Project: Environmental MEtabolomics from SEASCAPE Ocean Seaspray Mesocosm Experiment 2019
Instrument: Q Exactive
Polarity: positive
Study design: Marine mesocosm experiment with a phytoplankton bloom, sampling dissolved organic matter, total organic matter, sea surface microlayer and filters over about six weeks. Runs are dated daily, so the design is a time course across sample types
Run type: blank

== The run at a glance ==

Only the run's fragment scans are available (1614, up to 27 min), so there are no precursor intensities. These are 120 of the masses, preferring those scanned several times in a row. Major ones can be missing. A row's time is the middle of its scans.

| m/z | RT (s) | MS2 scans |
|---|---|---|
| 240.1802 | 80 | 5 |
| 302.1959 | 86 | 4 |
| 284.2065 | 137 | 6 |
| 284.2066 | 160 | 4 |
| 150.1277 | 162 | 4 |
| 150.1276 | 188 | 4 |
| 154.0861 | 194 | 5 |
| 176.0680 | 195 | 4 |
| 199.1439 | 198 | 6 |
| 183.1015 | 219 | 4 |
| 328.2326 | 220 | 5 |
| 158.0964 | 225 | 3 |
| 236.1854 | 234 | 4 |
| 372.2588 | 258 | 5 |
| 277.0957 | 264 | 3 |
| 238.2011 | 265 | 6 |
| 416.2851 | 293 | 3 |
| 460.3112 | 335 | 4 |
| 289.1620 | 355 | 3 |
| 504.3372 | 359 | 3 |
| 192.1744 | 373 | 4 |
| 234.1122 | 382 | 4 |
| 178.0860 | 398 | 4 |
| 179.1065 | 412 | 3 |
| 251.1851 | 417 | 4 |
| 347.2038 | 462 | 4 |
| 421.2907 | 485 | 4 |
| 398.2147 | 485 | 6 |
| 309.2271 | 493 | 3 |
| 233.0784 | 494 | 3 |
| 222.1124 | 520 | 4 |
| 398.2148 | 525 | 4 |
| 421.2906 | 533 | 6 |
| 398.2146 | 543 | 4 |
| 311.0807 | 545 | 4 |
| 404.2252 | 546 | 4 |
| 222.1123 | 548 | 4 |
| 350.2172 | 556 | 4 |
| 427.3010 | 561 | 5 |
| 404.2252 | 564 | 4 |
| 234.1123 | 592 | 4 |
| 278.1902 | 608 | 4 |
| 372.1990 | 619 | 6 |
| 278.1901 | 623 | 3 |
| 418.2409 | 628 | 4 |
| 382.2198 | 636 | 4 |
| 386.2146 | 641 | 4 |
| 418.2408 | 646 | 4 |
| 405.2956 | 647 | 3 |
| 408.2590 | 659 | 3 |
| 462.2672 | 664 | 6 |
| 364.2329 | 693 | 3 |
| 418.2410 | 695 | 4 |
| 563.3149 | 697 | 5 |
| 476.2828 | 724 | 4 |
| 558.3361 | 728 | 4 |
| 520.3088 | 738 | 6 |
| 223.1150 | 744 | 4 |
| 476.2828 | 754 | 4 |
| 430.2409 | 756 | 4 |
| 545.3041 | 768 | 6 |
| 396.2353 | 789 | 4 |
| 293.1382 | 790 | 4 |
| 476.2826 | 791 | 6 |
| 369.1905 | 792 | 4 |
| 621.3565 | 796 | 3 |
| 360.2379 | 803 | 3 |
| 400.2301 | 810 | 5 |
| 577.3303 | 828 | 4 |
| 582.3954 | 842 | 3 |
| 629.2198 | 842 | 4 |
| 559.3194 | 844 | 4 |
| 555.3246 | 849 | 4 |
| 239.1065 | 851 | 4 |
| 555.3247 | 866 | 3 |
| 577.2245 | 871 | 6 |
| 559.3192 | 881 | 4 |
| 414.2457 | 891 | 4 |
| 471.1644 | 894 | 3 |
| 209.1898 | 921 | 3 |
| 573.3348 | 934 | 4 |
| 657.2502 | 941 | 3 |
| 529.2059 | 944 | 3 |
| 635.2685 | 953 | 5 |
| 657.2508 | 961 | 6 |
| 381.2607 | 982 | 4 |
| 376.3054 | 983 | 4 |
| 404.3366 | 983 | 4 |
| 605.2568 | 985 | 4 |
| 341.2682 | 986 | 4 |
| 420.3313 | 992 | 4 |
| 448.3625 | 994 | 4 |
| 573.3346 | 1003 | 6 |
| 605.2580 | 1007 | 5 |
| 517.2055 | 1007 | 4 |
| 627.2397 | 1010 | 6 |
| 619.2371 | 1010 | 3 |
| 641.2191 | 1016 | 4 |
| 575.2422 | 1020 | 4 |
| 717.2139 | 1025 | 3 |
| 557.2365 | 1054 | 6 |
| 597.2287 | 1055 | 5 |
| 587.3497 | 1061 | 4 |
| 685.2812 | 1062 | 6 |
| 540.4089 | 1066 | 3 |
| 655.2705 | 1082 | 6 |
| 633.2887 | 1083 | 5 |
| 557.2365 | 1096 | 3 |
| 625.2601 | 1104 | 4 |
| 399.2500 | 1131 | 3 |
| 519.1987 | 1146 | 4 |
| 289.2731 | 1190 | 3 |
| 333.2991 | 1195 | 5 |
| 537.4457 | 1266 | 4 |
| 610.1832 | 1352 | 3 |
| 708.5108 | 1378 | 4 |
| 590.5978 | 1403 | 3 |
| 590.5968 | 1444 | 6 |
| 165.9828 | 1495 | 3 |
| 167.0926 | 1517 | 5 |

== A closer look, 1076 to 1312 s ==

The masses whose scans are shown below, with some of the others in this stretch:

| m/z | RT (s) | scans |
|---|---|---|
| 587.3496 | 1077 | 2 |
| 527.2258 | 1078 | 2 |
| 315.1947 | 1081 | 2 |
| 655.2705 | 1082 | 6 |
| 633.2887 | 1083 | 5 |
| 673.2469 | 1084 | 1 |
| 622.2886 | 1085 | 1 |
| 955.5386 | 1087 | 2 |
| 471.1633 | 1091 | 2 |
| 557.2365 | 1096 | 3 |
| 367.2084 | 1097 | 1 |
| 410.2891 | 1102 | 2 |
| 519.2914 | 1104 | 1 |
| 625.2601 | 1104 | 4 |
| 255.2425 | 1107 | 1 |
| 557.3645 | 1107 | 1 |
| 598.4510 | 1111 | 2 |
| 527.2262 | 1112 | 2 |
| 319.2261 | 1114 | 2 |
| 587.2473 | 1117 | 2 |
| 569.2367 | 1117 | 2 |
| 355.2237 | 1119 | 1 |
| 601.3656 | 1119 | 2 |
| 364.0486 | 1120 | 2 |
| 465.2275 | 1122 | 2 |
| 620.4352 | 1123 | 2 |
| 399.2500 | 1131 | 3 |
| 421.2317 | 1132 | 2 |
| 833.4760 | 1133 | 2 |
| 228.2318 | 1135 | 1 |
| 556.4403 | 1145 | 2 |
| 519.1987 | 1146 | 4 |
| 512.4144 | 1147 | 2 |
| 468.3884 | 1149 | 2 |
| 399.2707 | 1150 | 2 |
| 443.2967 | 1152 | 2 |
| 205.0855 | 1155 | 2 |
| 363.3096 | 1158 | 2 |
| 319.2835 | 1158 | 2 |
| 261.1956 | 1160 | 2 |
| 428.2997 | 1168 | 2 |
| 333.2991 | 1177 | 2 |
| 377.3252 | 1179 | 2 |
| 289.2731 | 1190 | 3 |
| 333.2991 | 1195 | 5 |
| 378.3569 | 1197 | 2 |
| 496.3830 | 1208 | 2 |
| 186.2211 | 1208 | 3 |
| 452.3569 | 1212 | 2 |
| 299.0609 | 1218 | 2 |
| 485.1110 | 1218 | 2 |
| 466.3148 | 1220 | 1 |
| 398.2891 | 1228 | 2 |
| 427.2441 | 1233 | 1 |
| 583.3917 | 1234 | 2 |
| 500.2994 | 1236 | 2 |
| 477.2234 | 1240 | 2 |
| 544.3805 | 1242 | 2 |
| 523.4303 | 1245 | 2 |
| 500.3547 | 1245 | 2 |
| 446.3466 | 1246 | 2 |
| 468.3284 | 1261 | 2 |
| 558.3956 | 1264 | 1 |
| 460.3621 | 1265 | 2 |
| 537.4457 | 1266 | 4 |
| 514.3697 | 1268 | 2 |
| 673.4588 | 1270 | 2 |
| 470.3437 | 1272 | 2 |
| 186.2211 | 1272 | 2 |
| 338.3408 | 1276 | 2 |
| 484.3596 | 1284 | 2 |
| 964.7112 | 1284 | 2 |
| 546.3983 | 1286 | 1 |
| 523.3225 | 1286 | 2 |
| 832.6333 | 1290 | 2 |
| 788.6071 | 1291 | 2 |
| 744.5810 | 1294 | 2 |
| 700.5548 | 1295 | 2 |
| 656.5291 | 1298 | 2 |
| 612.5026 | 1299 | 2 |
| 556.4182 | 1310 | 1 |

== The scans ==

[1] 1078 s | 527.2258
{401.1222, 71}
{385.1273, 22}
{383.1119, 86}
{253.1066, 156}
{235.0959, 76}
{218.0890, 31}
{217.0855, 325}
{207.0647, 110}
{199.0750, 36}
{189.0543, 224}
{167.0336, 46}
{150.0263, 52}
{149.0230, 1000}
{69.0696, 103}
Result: Best ion formula, uncertain: C29H35O9+.
Fragment ions: 69.0696 C5H9+; 149.0230 C8H5O3+; 167.0336 C8H7O4+; 189.0543 C11H9O3+; 207.0647 C11H11O4+; 217.0855 C13H13O3+; 235.0959 C13H15O4+; 253.1066 C13H17O5+; 383.1119 C21H19O7+; 401.1222 C21H21O8+

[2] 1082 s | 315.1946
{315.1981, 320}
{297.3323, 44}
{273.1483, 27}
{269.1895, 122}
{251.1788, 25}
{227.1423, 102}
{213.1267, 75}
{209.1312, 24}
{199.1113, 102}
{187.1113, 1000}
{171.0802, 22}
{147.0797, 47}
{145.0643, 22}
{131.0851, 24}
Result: [M+H]+ of 1,4a-dimethyl-9-oxo-7-propan-2-yl-3,4,10,10a-tetrahydro-2H-phenanthrene-1-carboxylic acid (C20H26O3); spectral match. CC(C)c1ccc2c(c1)C(=O)CC1C(C)(C(=O)O)CCCC21C. (Lipids and lipid-like molecules > Prenol lipids).
Fragment ions: 131.0851 C10H11+; 145.0643 C10H9O+; 147.0797 C10H11O+; 171.0802 C12H11O+; 187.1113 C13H15O+; 199.1113 C14H15O+; 209.1312 C16H17+; 213.1267 C15H17O+; 227.1423 C16H19O+; 251.1788 C19H23+; 269.1895 C19H25O+; 273.1483 C17H21O3+; 315.1981 C20H27O3+ precursor

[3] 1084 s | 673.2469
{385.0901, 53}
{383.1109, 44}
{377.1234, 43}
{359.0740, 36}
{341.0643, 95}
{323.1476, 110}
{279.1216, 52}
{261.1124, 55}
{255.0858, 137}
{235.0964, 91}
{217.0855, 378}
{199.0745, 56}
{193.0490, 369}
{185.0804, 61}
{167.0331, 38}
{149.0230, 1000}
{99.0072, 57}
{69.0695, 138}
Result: Best ion formula, uncertain: C34H41O14+.
Fragment ions: 69.0695 C5H9+; 99.0072 C4H3O3+; 149.0230 C8H5O3+; 185.0804 C9H13O4+; 193.0490 C10H9O4+; 199.0745 C13H11O2+; 217.0855 C13H13O3+; 235.0964 C13H15O4+; 255.0858 C12H15O6+; 261.1124 C15H17O4+; 279.1216 C15H19O5+; 323.1476 C17H23O6+; 341.0643 C18H13O7+; 377.1234 C19H21O8+; 383.1109 C21H19O7+; 385.0901 C20H17O8+

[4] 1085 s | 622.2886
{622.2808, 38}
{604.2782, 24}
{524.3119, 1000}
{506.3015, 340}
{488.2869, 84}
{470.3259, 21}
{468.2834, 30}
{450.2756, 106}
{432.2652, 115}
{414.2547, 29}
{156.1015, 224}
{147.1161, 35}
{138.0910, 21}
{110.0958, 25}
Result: Precursor loses H3PO4 to 524.3119. Small ions: 156.1015 C8H14NO2+.

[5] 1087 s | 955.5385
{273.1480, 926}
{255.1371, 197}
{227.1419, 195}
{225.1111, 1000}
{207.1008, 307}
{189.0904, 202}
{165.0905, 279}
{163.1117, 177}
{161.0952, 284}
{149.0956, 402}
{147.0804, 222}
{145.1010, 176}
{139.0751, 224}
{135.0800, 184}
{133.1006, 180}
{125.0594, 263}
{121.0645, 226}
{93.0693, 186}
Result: Small ions: 163.1117 C11H15O+, 149.0956 C10H13O+, 145.1010 C11H13+, 135.0800 C9H11O+, 133.1006 C10H13+, 125.0594 C7H9O2+, 121.0645 C8H9O+, 93.0693 C7H9+.

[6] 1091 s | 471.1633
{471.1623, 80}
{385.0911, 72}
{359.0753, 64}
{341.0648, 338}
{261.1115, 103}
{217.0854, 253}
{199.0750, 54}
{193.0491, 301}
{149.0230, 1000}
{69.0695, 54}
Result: Tentative formulas, best first: C25H27O9+ 0.60; C17H31N2O11S+ 0.12. Assuming C25H27O9+: peaks explained: 385.0911 C20H17O8+, 359.0753 C18H15O8+, 341.0648 C18H13O7+, 261.1115 C15H17O4+, 217.0854 C13H13O3+, 199.0750 C13H11O2+, 193.0491 C10H9O4+, 149.0230 C8H5O3+, 69.0695 C5H9+.

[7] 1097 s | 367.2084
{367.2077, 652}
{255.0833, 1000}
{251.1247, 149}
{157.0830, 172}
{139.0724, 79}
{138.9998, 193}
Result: Likely formula C18H32O6 ([M+Na]+, ion C18H32NaO6+). Likely class: Fatty Acyls.
Fragment ions: 138.9998 C4H4NaO4+; 139.0724 C6H12NaO2+; 157.0830 C6H14NaO3+; 251.1247 C12H20NaO4+; 255.0833 C10H16NaO6+; 367.2077 C18H32NaO6+ precursor

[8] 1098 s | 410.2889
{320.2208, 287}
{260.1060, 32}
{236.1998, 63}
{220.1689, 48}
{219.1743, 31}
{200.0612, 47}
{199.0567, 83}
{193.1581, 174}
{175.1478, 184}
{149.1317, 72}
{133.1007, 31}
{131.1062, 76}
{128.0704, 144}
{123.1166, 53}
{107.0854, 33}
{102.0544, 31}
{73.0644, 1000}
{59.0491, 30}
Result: Composition C23H40NO5+; not identified further.
Fragment ions: 73.0644 C4H9O+; 123.1166 C9H15+; 128.0704 C6H10NO2+; 131.1062 C7H15O2+; 149.1317 C11H17+; 175.1478 C13H19+; 193.1581 C13H21O+; 220.1689 C14H22NO+; 236.1998 C15H26NO+; 320.2208 C19H30NO3+

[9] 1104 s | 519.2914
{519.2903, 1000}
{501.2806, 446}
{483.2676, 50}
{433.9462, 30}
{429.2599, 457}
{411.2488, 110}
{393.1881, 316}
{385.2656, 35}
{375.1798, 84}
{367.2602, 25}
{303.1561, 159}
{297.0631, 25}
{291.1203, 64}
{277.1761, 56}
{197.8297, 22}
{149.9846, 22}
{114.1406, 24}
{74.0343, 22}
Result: Likely formula C27H44O8 ([M+Na]+, ion C27H44NaO8+).
Fragment ions: 277.1761 C15H26NaO3+; 291.1203 C14H20NaO5+; 303.1561 C16H24NaO4+; 367.2602 C23H36NaO2+; 393.1881 C19H30NaO7+; 411.2488 C24H36NaO4+; 429.2599 C24H38NaO5+; 501.2806 C27H42NaO7+; 519.2903 C27H44NaO8+ precursor

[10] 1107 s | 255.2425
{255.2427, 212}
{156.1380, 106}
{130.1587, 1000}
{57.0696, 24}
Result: Likely formula C15H30N2O ([M+H]+, ion C15H31N2O+). Likely class: Organic carbonic acids and derivatives.
Chance of each structure for C15H30N2O [M+H]+: 1,1-dibutyl-3-cyclohexylurea, CCCCN(CCCC)C(=O)NC1CCCCC1, p=0.32; 3-cyclohexyl-1,1-bis(2-methylpropyl)urea, CC(C)CN(CC(C)C)C(=O)NC1CCCCC1, p=0.17; none of these, p=0.51
Fragment ions: 130.1587 C8H20N+; 156.1380 C9H18NO+; 255.2427 C15H31N2O+ precursor

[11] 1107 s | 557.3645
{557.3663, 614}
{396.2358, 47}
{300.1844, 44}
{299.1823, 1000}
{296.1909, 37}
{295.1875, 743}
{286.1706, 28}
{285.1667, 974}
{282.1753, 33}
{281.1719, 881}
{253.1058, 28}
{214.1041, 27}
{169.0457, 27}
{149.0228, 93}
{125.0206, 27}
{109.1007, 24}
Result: Likely formula C28H54O9 ([M+Na]+, ion C28H54NaO9+).
Fragment ions: 149.0228 C8H5O3+; 281.1719 C14H26NaO4+; 285.1667 C13H26NaO5+; 295.1875 C15H28NaO4+; 299.1823 C14H28NaO5+; 557.3663 C28H54NaO9+ precursor

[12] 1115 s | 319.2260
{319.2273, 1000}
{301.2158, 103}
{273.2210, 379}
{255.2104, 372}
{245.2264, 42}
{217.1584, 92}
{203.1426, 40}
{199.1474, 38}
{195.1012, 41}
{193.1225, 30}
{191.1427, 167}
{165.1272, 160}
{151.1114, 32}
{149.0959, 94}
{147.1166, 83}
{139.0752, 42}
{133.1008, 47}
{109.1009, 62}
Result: Likely formula C20H30O3 ([M+H]+, ion C20H31O3+). Likely class: Prenol lipids.
Fragment ions: 109.1009 C8H13+; 133.1008 C10H13+; 139.0752 C8H11O2+; 147.1166 C11H15+; 149.0959 C10H13O+; 151.1114 C10H15O+; 165.1272 C11H17O+; 191.1427 C13H19O+; 193.1225 C12H17O2+; 195.1012 C11H15O3+; 199.1474 C15H19+; 203.1426 C14H19O+; 217.1584 C15H21O+; 245.2264 C18H29+; 255.2104 C19H27+; 273.2210 C19H29O+; 301.2158 C20H29O2+; 319.2273 C20H31O3+ precursor

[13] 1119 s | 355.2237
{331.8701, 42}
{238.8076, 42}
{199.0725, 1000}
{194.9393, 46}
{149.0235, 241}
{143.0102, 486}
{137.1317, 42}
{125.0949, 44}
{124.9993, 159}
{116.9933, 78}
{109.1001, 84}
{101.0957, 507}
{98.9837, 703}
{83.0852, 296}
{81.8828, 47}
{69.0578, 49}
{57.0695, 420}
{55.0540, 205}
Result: Likely formula C16H35O6P ([M+H]+, ion C16H36O6P+). Likely class: Organic phosphoric acids and derivatives.
Chance of each structure for C16H35O6P [M+H]+: CCCCOCCOP(=O)(OCCCC)OCCOCCCC (in silico), p=0.22; none of these, p=0.78
Fragment ions: 55.0540 C4H7+; 57.0695 C4H9+; 83.0852 C6H11+; 98.9837 H4O4P+; 101.0957 C6H13O+; 109.1001 C8H13+; 124.9993 C2H6O4P+; 125.0949 C8H13O+; 137.1317 C10H17+; 143.0102 C2H8O5P+; 199.0725 C6H16O5P+

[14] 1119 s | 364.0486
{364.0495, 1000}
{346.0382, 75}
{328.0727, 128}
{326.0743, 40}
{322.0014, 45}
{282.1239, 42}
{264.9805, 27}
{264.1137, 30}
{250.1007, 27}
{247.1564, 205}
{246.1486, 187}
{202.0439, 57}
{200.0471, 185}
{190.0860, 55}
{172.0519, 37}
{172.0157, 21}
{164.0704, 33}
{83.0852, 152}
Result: Precursor loses H2O to 346.0382, HCl to 328.0727, C3H6 to 322.0014. Small ions: 83.0852 C6H11+.

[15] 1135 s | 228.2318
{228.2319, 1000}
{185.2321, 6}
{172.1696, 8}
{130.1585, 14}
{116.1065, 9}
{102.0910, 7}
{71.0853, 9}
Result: Likely formula C14H29NO ([M+H]+, ion C14H30NO+). Likely class: Fatty Acyls.
Fragment ions: 71.0853 C5H11+; 102.0910 C5H12NO+; 116.1065 C6H14NO+; 130.1585 C8H20N+; 172.1696 C10H22NO+; 228.2319 C14H30NO+ precursor

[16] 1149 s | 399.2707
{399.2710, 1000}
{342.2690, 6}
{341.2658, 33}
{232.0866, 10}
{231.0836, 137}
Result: Likely formula C20H40O6 ([M+Na]+, ion C20H40NaO6+). Likely class: Carboxylic acids and derivatives.
Chance of each structure for C20H40O6 [M+Na]+: 2-[2-[2-(2-dodecoxyethoxy)ethoxy]ethoxy]acetic acid, CCCCCCCCCCCCOCCOCCOCCOCC(=O)O, p=0.12; none of these, p=0.88
Fragment ions: 231.0836 C8H16NaO6+; 341.2658 C18H38NaO4+; 399.2710 C20H40NaO6+ precursor

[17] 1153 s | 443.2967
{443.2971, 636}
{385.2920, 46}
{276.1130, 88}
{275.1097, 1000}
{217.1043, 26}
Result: Likely formula C22H44O7 ([M+Na]+, ion C22H44NaO7+).
Fragment ions: 275.1097 C10H20NaO7+; 385.2920 C20H42NaO5+; 443.2971 C22H44NaO7+ precursor

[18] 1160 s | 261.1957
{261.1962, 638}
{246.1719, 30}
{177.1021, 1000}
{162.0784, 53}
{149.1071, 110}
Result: Composition C16H25N2O+; not identified further.
Fragment ions: 149.1071 C9H13N2+; 177.1021 C10H13N2O+; 261.1962 C16H25N2O+ precursor

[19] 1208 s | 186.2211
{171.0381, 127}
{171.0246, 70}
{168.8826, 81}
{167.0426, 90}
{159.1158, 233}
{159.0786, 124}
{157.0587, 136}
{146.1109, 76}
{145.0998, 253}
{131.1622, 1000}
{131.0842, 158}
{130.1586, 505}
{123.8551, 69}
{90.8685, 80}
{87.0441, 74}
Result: Composition C12H28N+; not identified further. Some main peaks are unassigned, so the spectrum may be mixed.

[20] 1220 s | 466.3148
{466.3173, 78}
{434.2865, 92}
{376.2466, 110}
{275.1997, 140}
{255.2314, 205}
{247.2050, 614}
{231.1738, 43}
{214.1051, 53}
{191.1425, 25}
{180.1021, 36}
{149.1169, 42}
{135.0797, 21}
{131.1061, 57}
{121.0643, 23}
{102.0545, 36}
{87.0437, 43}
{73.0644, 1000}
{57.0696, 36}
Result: Likely formula C26H43NO6 ([M+H]+, ion C26H44NO6+).
Fragment ions: 73.0644 C4H9O+; 87.0437 C4H7O2+; 131.1061 C7H15O2+; 149.1169 C7H17O3+; 231.1738 C16H23O+; 247.2050 C17H27O+; 255.2314 C16H31O2+; 275.1997 C18H27O2+; 376.2466 C22H34NO4+; 466.3173 C26H44NO6+ precursor

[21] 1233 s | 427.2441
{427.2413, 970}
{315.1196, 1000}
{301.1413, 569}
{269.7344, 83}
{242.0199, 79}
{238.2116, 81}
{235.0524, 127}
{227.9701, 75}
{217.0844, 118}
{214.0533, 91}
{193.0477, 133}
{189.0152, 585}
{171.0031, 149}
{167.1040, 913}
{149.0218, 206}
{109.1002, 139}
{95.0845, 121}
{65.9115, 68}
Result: Likely formula C24H36O5 ([M+Na]+, ion C24H36NaO5+). Likely class: Benzene and substituted derivatives.
Chance of each structure for C24H36O5 [M+Na]+: CCCCC(CC)COC(=O)c1ccccc1C(=O)OCC(CC)CCC(C)=O (in silico), p=0.08; 2-O-octanoyl 1-O-octyl benzene-1,2-dicarboxylate, CCCCCCCCOC(=O)c1ccccc1C(=O)OC(=O)CCCCCCC, p=0.05; none of these, p=0.87
Fragment ions: 95.0845 C7H11+; 109.1002 C8H13+; 167.1040 C8H16NaO2+; 189.0152 C8H6NaO4+; 301.1413 C16H22NaO4+; 315.1196 C16H20NaO5+; 427.2413 C24H36NaO5+ precursor

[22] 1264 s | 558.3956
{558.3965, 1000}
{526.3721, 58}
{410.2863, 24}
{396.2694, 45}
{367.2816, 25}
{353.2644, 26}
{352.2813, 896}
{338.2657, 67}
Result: Tentative formulas, best first: C28H57NNaO8+ 0.24.

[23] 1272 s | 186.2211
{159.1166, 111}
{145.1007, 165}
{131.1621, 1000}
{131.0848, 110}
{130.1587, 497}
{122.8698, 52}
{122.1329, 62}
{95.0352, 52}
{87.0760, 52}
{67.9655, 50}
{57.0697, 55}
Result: Composition C12H28N+; not identified further. Some main peaks are unassigned, so the spectrum may be mixed.

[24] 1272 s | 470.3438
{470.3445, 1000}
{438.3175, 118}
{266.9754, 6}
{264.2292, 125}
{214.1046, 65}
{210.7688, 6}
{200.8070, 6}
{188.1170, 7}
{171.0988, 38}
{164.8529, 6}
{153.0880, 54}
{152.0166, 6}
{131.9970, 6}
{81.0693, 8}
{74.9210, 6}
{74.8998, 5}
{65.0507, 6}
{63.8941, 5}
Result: Precursor loses CH4O to 438.3175. Small ions: 81.0693 C6H9+.

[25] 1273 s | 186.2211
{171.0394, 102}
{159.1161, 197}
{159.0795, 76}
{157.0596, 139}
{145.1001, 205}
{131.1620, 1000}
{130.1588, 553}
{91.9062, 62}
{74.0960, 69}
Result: Composition C12H28N+; not identified further. Some main peaks are unassigned, so the spectrum may be mixed.

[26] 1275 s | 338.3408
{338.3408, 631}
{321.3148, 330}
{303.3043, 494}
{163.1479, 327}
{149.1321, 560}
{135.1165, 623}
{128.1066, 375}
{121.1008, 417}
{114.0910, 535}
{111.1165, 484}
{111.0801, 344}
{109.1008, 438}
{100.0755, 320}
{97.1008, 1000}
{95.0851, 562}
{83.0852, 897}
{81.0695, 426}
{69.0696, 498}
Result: Likely formula C22H43NO ([M+H]+, ion C22H44NO+). Likely class: Fatty Acyls.
Fragment ions: 69.0696 C5H9+; 81.0695 C6H9+; 83.0852 C6H11+; 95.0851 C7H11+; 97.1008 C7H13+; 100.0755 C5H10NO+; 109.1008 C8H13+; 111.0801 C7H11O+; 111.1165 C8H15+; 114.0910 C6H12NO+; 121.1008 C9H13+; 128.1066 C7H14NO+; 135.1165 C10H15+; 149.1321 C11H17+; 163.1479 C12H19+; 303.3043 C22H39+; 321.3148 C22H41O+; 338.3408 C22H44NO+ precursor

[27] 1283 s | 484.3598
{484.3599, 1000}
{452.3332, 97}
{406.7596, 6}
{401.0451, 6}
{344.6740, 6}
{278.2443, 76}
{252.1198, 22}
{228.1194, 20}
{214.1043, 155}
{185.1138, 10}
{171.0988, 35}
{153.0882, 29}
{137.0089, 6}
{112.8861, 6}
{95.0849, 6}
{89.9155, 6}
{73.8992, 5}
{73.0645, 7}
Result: Precursor loses CH4O to 452.3332. Tentative formulas, best first: C25H51NNaO6+ 0.21.

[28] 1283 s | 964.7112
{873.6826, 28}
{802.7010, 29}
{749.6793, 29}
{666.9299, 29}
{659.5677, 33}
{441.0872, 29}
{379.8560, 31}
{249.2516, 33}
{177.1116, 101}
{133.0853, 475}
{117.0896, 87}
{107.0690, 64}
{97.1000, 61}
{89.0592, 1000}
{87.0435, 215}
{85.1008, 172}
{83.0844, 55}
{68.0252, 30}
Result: [M+NH4]+ of C48H98O17; a weak lead is CCCCCCCCCCCCCCCCOCCOCCOCCOCCOCCOCCOCCOCCOCCOCCOCCOCCOCCOCCOCCOCCO or something close to it. Likely class: Organooxygen compounds.
Fragment ions: 83.0844 C6H11+; 85.1008 C6H13+; 87.0435 C4H7O2+; 89.0592 C4H9O2+; 97.1000 C7H13+; 107.0690 C4H11O3+; 133.0853 C6H13O3+; 177.1116 C8H17O4+

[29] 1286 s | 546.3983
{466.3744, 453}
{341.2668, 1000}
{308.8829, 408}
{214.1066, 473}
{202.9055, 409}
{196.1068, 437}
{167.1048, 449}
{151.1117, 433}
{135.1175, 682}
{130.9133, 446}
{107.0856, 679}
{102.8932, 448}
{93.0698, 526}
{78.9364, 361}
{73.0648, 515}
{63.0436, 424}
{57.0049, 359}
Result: Best ion formula, uncertain: C29H56NO8+. A better scan would help confirm this.
Fragment ions: 63.0436 C2H7O2+; 73.0648 C4H9O+; 93.0698 C7H9+; 107.0856 C8H11+; 135.1175 C10H15+; 151.1117 C10H15O+; 214.1066 C10H16NO4+; 341.2668 C20H37O4+; 466.3744 C24H52NO7+

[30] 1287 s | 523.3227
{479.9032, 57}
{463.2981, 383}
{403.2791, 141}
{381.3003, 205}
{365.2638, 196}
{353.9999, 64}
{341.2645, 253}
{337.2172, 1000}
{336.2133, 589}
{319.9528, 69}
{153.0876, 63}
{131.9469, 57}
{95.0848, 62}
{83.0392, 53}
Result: Composition C27H48NaO8+; not identified further. A better scan would help confirm this.

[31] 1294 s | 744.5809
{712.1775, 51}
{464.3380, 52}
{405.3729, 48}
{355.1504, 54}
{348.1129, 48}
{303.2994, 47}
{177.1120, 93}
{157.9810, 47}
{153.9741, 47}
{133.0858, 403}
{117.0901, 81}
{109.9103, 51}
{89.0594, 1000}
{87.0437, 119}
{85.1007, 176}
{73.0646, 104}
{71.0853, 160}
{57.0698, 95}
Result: [M+NH4]+ of C38H78O12; a weak lead is CCCCCCCCCCCCCCCCOCCOCCOCCOCCOCCOCCOCCOCCOCCOCCOCCO or something close to it.
Fragment ions: 57.0698 C4H9+; 71.0853 C5H11+; 73.0646 C4H9O+; 85.1007 C6H13+; 87.0437 C4H7O2+; 89.0594 C4H9O2+; 117.0901 C6H13O2+; 133.0858 C6H13O3+; 177.1120 C8H17O4+; 405.3729 C27H49O2+

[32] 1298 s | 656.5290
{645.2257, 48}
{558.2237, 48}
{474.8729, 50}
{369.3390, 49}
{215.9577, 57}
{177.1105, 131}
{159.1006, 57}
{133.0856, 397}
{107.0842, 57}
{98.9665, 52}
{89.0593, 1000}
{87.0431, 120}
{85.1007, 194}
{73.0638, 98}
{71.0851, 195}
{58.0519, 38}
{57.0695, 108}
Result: [M+NH4]+ of C34H70O10; a weak lead is CCCCCCCCCCCCCCCCOCCOCCOCCOCCOCCOCCOCCOCCOCCO or something close to it. Likely class: Organooxygen compounds.
Fragment ions: 57.0695 C4H9+; 71.0851 C5H11+; 73.0638 C4H9O+; 85.1007 C6H13+; 87.0431 C4H7O2+; 159.1006 C8H15O3+

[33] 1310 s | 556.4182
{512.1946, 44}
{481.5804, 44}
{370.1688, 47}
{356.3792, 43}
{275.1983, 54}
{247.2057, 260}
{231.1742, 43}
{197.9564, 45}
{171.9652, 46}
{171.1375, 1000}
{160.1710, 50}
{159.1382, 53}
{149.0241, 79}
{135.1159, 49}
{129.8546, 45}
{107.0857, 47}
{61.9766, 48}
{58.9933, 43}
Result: Small ions: 171.1375 C10H19O2+, 159.1382 C9H19O2+.

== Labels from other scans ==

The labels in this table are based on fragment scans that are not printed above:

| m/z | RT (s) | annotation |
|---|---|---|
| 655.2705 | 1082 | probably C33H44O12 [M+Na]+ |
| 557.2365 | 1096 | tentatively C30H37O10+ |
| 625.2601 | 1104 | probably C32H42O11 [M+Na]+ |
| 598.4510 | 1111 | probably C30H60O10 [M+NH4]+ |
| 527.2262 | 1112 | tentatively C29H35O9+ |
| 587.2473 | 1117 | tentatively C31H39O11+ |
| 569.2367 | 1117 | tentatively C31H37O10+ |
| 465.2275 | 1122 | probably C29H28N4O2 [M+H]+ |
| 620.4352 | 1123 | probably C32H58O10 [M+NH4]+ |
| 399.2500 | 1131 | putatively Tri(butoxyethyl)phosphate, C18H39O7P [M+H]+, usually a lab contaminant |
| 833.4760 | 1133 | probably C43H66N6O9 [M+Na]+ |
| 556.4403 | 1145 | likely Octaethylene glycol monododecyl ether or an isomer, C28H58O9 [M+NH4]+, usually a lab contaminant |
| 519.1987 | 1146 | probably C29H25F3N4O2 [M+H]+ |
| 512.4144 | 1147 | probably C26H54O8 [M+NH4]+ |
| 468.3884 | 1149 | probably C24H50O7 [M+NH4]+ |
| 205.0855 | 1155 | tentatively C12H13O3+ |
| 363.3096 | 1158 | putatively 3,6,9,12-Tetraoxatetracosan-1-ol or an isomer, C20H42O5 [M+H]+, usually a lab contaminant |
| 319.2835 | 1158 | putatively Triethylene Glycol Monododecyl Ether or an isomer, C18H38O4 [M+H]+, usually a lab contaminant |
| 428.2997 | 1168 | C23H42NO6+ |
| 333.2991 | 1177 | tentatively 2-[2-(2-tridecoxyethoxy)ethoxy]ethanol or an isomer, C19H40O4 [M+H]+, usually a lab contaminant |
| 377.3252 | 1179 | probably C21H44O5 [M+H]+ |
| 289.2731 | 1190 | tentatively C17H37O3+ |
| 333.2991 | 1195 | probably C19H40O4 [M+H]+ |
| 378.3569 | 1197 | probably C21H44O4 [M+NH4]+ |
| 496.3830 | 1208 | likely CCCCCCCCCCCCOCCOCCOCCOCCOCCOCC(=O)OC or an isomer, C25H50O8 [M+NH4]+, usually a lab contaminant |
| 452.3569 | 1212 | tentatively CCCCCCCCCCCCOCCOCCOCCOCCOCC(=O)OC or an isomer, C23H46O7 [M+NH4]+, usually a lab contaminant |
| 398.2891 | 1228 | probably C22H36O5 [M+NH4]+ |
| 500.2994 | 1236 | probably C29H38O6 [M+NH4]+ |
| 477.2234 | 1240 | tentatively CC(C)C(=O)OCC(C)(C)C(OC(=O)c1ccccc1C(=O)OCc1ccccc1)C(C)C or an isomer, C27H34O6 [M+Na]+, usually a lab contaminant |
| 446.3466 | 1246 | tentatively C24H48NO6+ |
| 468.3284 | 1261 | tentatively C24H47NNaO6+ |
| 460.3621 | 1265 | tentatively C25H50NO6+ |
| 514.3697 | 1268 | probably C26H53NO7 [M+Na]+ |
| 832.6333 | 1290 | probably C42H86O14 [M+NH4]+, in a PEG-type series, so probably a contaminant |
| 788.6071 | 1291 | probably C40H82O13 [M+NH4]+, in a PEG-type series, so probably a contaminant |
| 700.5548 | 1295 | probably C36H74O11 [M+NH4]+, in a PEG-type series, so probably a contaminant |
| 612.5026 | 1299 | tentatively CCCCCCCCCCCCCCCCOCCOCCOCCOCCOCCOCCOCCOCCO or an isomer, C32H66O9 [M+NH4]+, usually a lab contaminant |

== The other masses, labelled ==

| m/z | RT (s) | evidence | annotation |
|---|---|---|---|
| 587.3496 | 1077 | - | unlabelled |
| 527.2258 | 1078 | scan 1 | tentatively C29H35O9+ |
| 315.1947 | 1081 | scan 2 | putatively 1,4a-dimethyl-9-oxo-7-propan-2-yl-3,4,10,10a-tetrahydro-2H-phenanthrene-1-carboxylic acid, C20H26O3 [M+H]+ |
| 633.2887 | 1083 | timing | probably [M+H]+ of the molecule that gives 655.2705 (C33H44O12) |
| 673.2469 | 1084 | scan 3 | tentatively C34H41O14+ |
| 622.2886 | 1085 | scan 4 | unlabelled |
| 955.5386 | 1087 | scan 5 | unlabelled |
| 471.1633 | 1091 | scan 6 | unlabelled |
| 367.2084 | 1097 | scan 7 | probably C18H32O6 [M+Na]+ |
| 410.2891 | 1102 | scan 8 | C23H40NO5+ |
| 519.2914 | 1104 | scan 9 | probably C27H44O8 [M+Na]+ |
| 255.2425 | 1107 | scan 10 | probably C15H30N2O [M+H]+ |
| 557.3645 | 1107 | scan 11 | probably C28H54O9 [M+Na]+ |
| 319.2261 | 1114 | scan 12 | probably C20H30O3 [M+H]+ |
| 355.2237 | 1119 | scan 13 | probably C16H35O6P [M+H]+ |
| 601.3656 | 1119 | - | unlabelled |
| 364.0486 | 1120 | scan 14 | unlabelled |
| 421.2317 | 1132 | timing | probably [M+Na]+ of the molecule that gives 399.2500 (putatively Tri(butoxyethyl)phosphate), usually a lab contaminant |
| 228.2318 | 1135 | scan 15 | probably C14H29NO [M+H]+ |
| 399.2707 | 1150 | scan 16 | probably C20H40O6 [M+Na]+ |
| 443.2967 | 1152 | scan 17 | probably C22H44O7 [M+Na]+ |
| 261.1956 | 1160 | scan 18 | C16H25N2O+ |
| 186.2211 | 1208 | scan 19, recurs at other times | probably C12H28N+ (the spectrum may be mixed) (perhaps background, or a peak's tail) |
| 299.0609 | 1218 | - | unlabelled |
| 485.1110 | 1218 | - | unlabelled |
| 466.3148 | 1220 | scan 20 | probably C26H43NO6 [M+H]+ |
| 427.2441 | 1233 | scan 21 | probably C24H36O5 [M+Na]+ |
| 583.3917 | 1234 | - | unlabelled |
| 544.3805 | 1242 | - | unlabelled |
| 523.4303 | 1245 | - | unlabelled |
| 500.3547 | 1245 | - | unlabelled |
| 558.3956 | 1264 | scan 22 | unlabelled |
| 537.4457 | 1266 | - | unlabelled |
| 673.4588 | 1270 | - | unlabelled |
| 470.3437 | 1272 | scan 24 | unlabelled |
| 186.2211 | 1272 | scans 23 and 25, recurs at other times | probably C12H28N+ (the spectrum may be mixed) (perhaps background, or a peak's tail) |
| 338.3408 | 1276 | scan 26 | probably C22H43NO [M+H]+ |
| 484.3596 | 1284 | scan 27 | unlabelled |
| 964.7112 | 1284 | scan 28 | tentatively CCCCCCCCCCCCCCCCOCCOCCOCCOCCOCCOCCOCCOCCOCCOCCOCCOCCOCCOCCOCCOCCO or an isomer, C48H98O17 [M+NH4]+, usually a lab contaminant |
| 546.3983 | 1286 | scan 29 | tentatively C29H56NO8+ |
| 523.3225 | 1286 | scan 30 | probably C27H48NaO8+ |
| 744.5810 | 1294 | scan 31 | tentatively CCCCCCCCCCCCCCCCOCCOCCOCCOCCOCCOCCOCCOCCOCCOCCOCCO or an isomer, C38H78O12 [M+NH4]+, usually a lab contaminant |
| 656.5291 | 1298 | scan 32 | tentatively CCCCCCCCCCCCCCCCOCCOCCOCCOCCOCCOCCOCCOCCOCCO or an isomer, C34H70O10 [M+NH4]+, usually a lab contaminant |
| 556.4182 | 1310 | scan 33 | unlabelled |

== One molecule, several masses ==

- At 1082 s, 2 masses probably come from one molecule, C33H44O12: 655.2705 [M+Na]+ and 633.2887 [M+H]+.
- At 1131 s, 2 masses probably come from one molecule, putatively Tri(butoxyethyl)phosphate (C18H39O7P), usually a lab contaminant: 399.2500 [M+H]+ and 421.2317 [M+Na]+.